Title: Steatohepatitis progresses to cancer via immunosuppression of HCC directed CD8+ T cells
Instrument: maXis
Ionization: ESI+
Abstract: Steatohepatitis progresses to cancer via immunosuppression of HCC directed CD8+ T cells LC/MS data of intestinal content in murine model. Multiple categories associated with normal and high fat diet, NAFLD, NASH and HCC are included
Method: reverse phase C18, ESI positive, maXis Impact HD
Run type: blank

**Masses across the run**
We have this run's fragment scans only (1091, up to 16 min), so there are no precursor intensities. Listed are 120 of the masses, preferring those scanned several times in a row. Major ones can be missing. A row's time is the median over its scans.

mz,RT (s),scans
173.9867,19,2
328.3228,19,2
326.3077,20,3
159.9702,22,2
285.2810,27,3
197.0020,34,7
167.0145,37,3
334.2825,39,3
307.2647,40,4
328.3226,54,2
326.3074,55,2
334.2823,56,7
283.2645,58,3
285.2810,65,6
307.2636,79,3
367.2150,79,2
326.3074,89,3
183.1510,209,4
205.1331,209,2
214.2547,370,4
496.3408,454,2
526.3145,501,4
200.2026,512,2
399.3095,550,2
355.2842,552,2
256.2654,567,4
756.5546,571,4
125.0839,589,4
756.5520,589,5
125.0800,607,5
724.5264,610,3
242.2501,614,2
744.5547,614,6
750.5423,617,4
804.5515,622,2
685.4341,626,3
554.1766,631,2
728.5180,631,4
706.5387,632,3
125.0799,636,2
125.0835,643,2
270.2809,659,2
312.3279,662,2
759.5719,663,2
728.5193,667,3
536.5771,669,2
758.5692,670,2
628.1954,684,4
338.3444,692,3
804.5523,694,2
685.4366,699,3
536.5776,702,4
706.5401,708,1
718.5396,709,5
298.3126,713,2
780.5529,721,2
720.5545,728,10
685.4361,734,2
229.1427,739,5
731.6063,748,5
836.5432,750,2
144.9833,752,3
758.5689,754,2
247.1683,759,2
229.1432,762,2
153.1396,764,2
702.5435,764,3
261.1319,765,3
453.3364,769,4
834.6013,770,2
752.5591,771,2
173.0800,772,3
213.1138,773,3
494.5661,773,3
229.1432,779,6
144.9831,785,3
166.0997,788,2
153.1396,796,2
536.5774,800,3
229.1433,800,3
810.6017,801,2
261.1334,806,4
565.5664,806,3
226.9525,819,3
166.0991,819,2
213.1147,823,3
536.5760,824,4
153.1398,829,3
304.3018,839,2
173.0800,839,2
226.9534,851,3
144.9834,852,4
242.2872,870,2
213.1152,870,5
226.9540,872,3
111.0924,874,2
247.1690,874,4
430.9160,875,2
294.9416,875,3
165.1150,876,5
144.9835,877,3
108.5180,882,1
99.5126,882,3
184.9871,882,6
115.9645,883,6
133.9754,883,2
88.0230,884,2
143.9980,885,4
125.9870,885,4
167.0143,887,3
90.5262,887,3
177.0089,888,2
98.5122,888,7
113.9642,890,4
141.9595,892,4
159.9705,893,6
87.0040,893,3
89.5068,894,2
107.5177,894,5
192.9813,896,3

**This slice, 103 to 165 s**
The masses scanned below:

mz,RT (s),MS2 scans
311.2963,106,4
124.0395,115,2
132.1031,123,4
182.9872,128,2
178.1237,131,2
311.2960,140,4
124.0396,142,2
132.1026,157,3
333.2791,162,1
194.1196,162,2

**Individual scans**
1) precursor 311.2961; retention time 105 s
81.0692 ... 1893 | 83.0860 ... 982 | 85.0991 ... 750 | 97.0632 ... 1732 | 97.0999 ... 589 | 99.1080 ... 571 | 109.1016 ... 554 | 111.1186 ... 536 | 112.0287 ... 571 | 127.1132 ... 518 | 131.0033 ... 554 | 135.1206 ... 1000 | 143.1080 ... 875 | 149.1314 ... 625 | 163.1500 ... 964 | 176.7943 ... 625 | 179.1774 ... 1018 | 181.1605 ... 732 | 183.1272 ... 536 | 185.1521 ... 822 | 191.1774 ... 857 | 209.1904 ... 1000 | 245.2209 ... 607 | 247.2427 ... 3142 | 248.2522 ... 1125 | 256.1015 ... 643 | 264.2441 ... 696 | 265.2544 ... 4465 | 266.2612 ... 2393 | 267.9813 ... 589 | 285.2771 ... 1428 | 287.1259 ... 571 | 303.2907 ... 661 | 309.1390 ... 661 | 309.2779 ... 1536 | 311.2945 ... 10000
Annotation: Likely the lipid FA 18:1 ethyl ester (C20H38O2, [M+H]+). (p = 0.75).
Peaks: 311.2945 C20H39O2+ precursor | 285.2771 C18H37O2+ (C2H2 lost) | 265.2544 C18H33O+ (C2H6O lost) | 247.2427 C18H31+ | 209.1904 C14H25O+ | 185.1521 C11H21O2+ | 181.1605 C12H21O+ | 179.1774 C13H23+ | 149.1314 C11H17+ | 143.1080 C8H15O2+ | 127.1132 C8H15O+ | 109.1016 C8H13+ | 97.0999 C7H13+ | 97.0632 C6H9O+ | 83.0860 C6H11+ | 81.0692 C6H9+

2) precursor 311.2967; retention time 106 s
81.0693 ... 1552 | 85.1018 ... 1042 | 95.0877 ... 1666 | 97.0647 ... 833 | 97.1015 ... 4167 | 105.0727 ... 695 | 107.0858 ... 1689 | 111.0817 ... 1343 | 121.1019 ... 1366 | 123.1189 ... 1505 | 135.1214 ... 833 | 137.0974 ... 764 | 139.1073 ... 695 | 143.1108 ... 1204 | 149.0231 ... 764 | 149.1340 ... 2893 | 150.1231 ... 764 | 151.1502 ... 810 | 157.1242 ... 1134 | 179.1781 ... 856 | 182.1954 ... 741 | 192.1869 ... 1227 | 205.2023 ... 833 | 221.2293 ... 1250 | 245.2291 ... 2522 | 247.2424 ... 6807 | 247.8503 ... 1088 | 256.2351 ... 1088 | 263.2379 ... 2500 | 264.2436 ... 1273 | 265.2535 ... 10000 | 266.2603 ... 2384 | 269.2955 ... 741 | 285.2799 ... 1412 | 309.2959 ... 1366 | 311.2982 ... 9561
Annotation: Precursor loses C2H6O to 265.2535. By mass alone: 111.0817 C7H11O+, 107.0858 C8H11+, 97.1015 C7H13+, 85.1018 C6H13+. Ranked ion formulas (unconfirmed): C20H39O2+, score 0.40.

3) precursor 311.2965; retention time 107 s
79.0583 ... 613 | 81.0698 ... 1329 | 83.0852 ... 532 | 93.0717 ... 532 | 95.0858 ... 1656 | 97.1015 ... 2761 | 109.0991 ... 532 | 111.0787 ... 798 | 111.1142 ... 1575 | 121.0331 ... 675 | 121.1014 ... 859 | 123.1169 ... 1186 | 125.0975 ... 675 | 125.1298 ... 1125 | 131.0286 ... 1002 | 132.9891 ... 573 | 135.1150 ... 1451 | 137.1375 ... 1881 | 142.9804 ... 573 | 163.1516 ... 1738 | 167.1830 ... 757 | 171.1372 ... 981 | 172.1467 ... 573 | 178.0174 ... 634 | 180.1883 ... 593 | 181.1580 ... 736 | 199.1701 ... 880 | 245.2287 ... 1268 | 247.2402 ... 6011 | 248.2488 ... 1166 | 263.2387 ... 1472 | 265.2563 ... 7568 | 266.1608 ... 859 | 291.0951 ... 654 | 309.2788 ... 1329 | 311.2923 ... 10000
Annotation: Best ion formula, uncertain: C20H39O2+. (p = 0.86). Likely class: Fatty Acyls.
Peaks: 311.2923 C20H39O2+ precursor | 263.2387 C18H31O+ | 247.2402 C18H31+ | 245.2287 C18H29+ | 199.1701 C12H23O2+ | 181.1580 C12H21O+ | 171.1372 C10H19O2+ | 135.1150 C10H15+ | 125.0975 C8H13O+ | 123.1169 C9H15+ | 121.1014 C9H13+ | 111.0787 C7H11O+ | 97.1015 C7H13+ | 95.0858 C7H11+ | 83.0852 C6H11+ | 81.0698 C6H9+

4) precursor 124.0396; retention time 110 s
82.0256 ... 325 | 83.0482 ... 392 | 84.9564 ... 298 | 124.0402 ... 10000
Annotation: Best ion formula, uncertain: C6H6NO2+.

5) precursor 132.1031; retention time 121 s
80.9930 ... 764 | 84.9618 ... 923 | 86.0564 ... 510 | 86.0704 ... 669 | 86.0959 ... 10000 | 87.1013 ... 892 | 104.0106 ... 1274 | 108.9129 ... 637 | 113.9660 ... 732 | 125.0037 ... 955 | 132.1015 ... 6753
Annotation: Ion C6H14NO2+, likely [M+H]+ of C6H13NO2; structure open. (p = 0.88). Likely class: Carboxylic acids and derivatives. This scan alone may not settle the call.
Peaks: 132.1015 C6H14NO2+ precursor | 86.0959 C5H12N+ (CH2O2 lost)
Ranked candidates for C6H13NO2 [M+H]+: Leucine, CC(C)CC(N)C(=O)O 28% | Isoleucine, CCC(C)C(N)C(=O)O 3% | none of these 69%

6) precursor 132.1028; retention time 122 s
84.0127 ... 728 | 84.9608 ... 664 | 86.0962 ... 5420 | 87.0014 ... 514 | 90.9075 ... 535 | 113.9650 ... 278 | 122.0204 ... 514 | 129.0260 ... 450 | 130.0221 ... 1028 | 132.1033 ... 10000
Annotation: Ion C6H14NO2+, likely [M+H]+ of C6H13NO2; structure open. (p = 0.90). Likely class: Carboxylic acids and derivatives.
Peaks: 132.1033 C6H14NO2+ precursor | 86.0962 C5H12N+ (CH2O2 lost)
Ranked candidates for C6H13NO2 [M+H]+: Isoleucine, CCC(C)C(N)C(=O)O 18% | Leucine, CC(C)CC(N)C(=O)O 5% | none of these 77%

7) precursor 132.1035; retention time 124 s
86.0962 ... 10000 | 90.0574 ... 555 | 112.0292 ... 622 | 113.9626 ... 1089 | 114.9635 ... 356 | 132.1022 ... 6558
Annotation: [M+H]+ of C6H13NO2; a weak lead is Leucine, CC(C)CC(N)C(=O)O or something close to it. (p = 0.54). Likely class: Carboxylic acids and derivatives. This scan alone may not settle the call.
Peaks: 132.1022 C6H14NO2+ precursor | 86.0962 C5H12N+ (CH2O2 lost)

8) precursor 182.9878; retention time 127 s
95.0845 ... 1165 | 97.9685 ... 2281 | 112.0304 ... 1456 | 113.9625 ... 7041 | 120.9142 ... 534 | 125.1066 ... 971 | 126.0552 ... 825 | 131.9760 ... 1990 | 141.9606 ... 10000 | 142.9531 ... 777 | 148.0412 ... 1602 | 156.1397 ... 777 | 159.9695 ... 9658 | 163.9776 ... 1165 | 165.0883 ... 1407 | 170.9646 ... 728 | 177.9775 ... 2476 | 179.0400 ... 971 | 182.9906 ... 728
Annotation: Likely inorganic or metal-containing ion. (p = 0.80)

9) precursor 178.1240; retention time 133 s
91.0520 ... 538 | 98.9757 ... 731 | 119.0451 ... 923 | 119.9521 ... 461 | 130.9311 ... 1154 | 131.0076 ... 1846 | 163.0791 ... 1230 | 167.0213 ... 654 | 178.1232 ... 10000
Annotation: Ion formula C11H16NO+; adduct and structure open. This scan alone may not settle the call.

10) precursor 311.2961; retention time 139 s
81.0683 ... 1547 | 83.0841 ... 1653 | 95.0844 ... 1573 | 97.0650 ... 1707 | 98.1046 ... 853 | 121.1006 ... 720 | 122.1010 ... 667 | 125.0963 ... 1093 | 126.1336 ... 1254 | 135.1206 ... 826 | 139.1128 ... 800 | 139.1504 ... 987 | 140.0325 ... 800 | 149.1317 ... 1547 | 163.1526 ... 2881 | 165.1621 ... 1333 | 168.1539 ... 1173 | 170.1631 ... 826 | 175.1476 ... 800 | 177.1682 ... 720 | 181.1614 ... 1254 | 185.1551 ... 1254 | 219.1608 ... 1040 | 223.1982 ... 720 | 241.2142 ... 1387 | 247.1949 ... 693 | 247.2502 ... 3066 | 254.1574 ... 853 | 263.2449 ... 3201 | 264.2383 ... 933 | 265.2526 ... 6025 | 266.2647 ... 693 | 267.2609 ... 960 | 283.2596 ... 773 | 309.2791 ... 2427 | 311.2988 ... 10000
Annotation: Precursor loses C2H6O to 265.2526. By mass alone: 83.0841 C6H11+.

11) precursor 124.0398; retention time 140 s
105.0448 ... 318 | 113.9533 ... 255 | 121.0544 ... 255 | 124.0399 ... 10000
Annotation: Best ion formula, uncertain: C6H6NO2+.

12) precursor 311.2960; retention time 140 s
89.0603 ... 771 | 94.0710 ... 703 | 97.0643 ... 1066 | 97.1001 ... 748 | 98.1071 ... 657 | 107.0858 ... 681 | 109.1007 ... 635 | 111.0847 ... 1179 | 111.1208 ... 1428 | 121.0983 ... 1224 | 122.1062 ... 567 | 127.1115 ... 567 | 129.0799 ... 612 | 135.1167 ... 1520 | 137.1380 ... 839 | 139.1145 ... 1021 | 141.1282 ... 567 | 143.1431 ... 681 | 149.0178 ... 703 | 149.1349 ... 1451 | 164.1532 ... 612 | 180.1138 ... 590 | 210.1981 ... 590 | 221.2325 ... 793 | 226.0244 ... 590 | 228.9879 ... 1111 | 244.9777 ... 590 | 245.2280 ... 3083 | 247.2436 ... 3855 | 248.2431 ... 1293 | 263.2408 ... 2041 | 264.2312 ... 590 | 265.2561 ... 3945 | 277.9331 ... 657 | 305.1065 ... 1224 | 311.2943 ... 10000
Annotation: Best ion formula, uncertain: C20H39O2+.

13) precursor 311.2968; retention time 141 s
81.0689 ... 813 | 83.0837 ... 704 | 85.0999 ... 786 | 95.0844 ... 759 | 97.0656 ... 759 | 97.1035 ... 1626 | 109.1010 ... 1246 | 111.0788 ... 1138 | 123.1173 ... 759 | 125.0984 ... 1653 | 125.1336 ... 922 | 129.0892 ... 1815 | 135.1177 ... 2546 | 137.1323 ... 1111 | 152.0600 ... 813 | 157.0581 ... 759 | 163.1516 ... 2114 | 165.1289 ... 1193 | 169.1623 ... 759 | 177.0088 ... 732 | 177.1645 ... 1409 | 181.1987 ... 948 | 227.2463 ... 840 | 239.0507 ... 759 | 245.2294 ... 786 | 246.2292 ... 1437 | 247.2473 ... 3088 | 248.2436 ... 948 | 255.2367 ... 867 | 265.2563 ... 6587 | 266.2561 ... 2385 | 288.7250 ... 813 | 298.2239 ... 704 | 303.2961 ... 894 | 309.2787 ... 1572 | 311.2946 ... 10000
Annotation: Best ion formula, uncertain: C20H39O2+. Much of the strong signal is not assigned to this ion.

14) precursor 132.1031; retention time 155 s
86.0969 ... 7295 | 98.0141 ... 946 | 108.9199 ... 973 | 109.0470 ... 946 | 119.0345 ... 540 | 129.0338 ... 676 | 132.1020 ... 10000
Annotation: Ion C6H14NO2+, likely [M+H]+ of C6H13NO2; structure open. (p = 0.83). Likely class: Carboxylic acids and derivatives.
Peaks: 132.1020 C6H14NO2+ precursor | 86.0969 C5H12N+ (CH2O2 lost)
Ranked candidates for C6H13NO2 [M+H]+: Leucine, CC(C)CC(N)C(=O)O 19% | Isoleucine, CCC(C)C(N)C(=O)O 4% | none of these 77%

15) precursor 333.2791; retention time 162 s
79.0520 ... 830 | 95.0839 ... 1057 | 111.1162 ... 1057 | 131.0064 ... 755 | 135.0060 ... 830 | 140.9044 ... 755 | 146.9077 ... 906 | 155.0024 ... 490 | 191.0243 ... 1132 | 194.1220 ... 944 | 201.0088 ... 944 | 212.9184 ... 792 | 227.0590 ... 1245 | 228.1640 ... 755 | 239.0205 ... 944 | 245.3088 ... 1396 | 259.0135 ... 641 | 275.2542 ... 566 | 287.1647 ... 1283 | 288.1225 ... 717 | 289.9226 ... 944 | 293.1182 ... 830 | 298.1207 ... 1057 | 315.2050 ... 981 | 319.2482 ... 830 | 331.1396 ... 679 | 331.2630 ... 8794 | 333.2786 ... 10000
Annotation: Ion formula C20H38NaO2+; adduct and structure open. This ion alone may not settle the call.

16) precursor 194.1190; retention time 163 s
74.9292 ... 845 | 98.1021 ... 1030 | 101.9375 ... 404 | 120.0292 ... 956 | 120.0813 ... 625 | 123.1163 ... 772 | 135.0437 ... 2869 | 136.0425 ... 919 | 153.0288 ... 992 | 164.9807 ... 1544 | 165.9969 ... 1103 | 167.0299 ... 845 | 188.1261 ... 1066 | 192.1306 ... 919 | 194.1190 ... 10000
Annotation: Best ion formula, uncertain: C11H16NO2+. This scan alone may not settle the call.

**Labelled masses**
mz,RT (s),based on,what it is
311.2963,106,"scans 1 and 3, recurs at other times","likely FA 18:1 ethyl ester, C20H38O2 [M+H]+ (perhaps background, or a peak's tail)"
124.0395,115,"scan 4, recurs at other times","tentatively C6H6NO2+ (perhaps background, or a peak's tail)"
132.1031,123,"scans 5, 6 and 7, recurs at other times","tentatively Leucine or an isomer, C6H13NO2 [M+H]+ (perhaps background, or a peak's tail)"
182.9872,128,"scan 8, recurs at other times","probably an inorganic or metal-containing ion (perhaps background, or a peak's tail)"
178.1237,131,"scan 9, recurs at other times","probably C11H16NO+ (perhaps background, or a peak's tail)"
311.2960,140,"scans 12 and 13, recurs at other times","tentatively C20H39O2+ (perhaps background, or a peak's tail)"
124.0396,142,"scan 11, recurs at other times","tentatively C6H6NO2+ (perhaps background, or a peak's tail)"
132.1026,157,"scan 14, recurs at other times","probably C6H13NO2 [M+H]+ (perhaps background, or a peak's tail)"
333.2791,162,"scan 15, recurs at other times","probably C20H38NaO2+ (perhaps background, or a peak's tail)"
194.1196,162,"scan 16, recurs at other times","tentatively C11H16NO2+ (perhaps background, or a peak's tail)"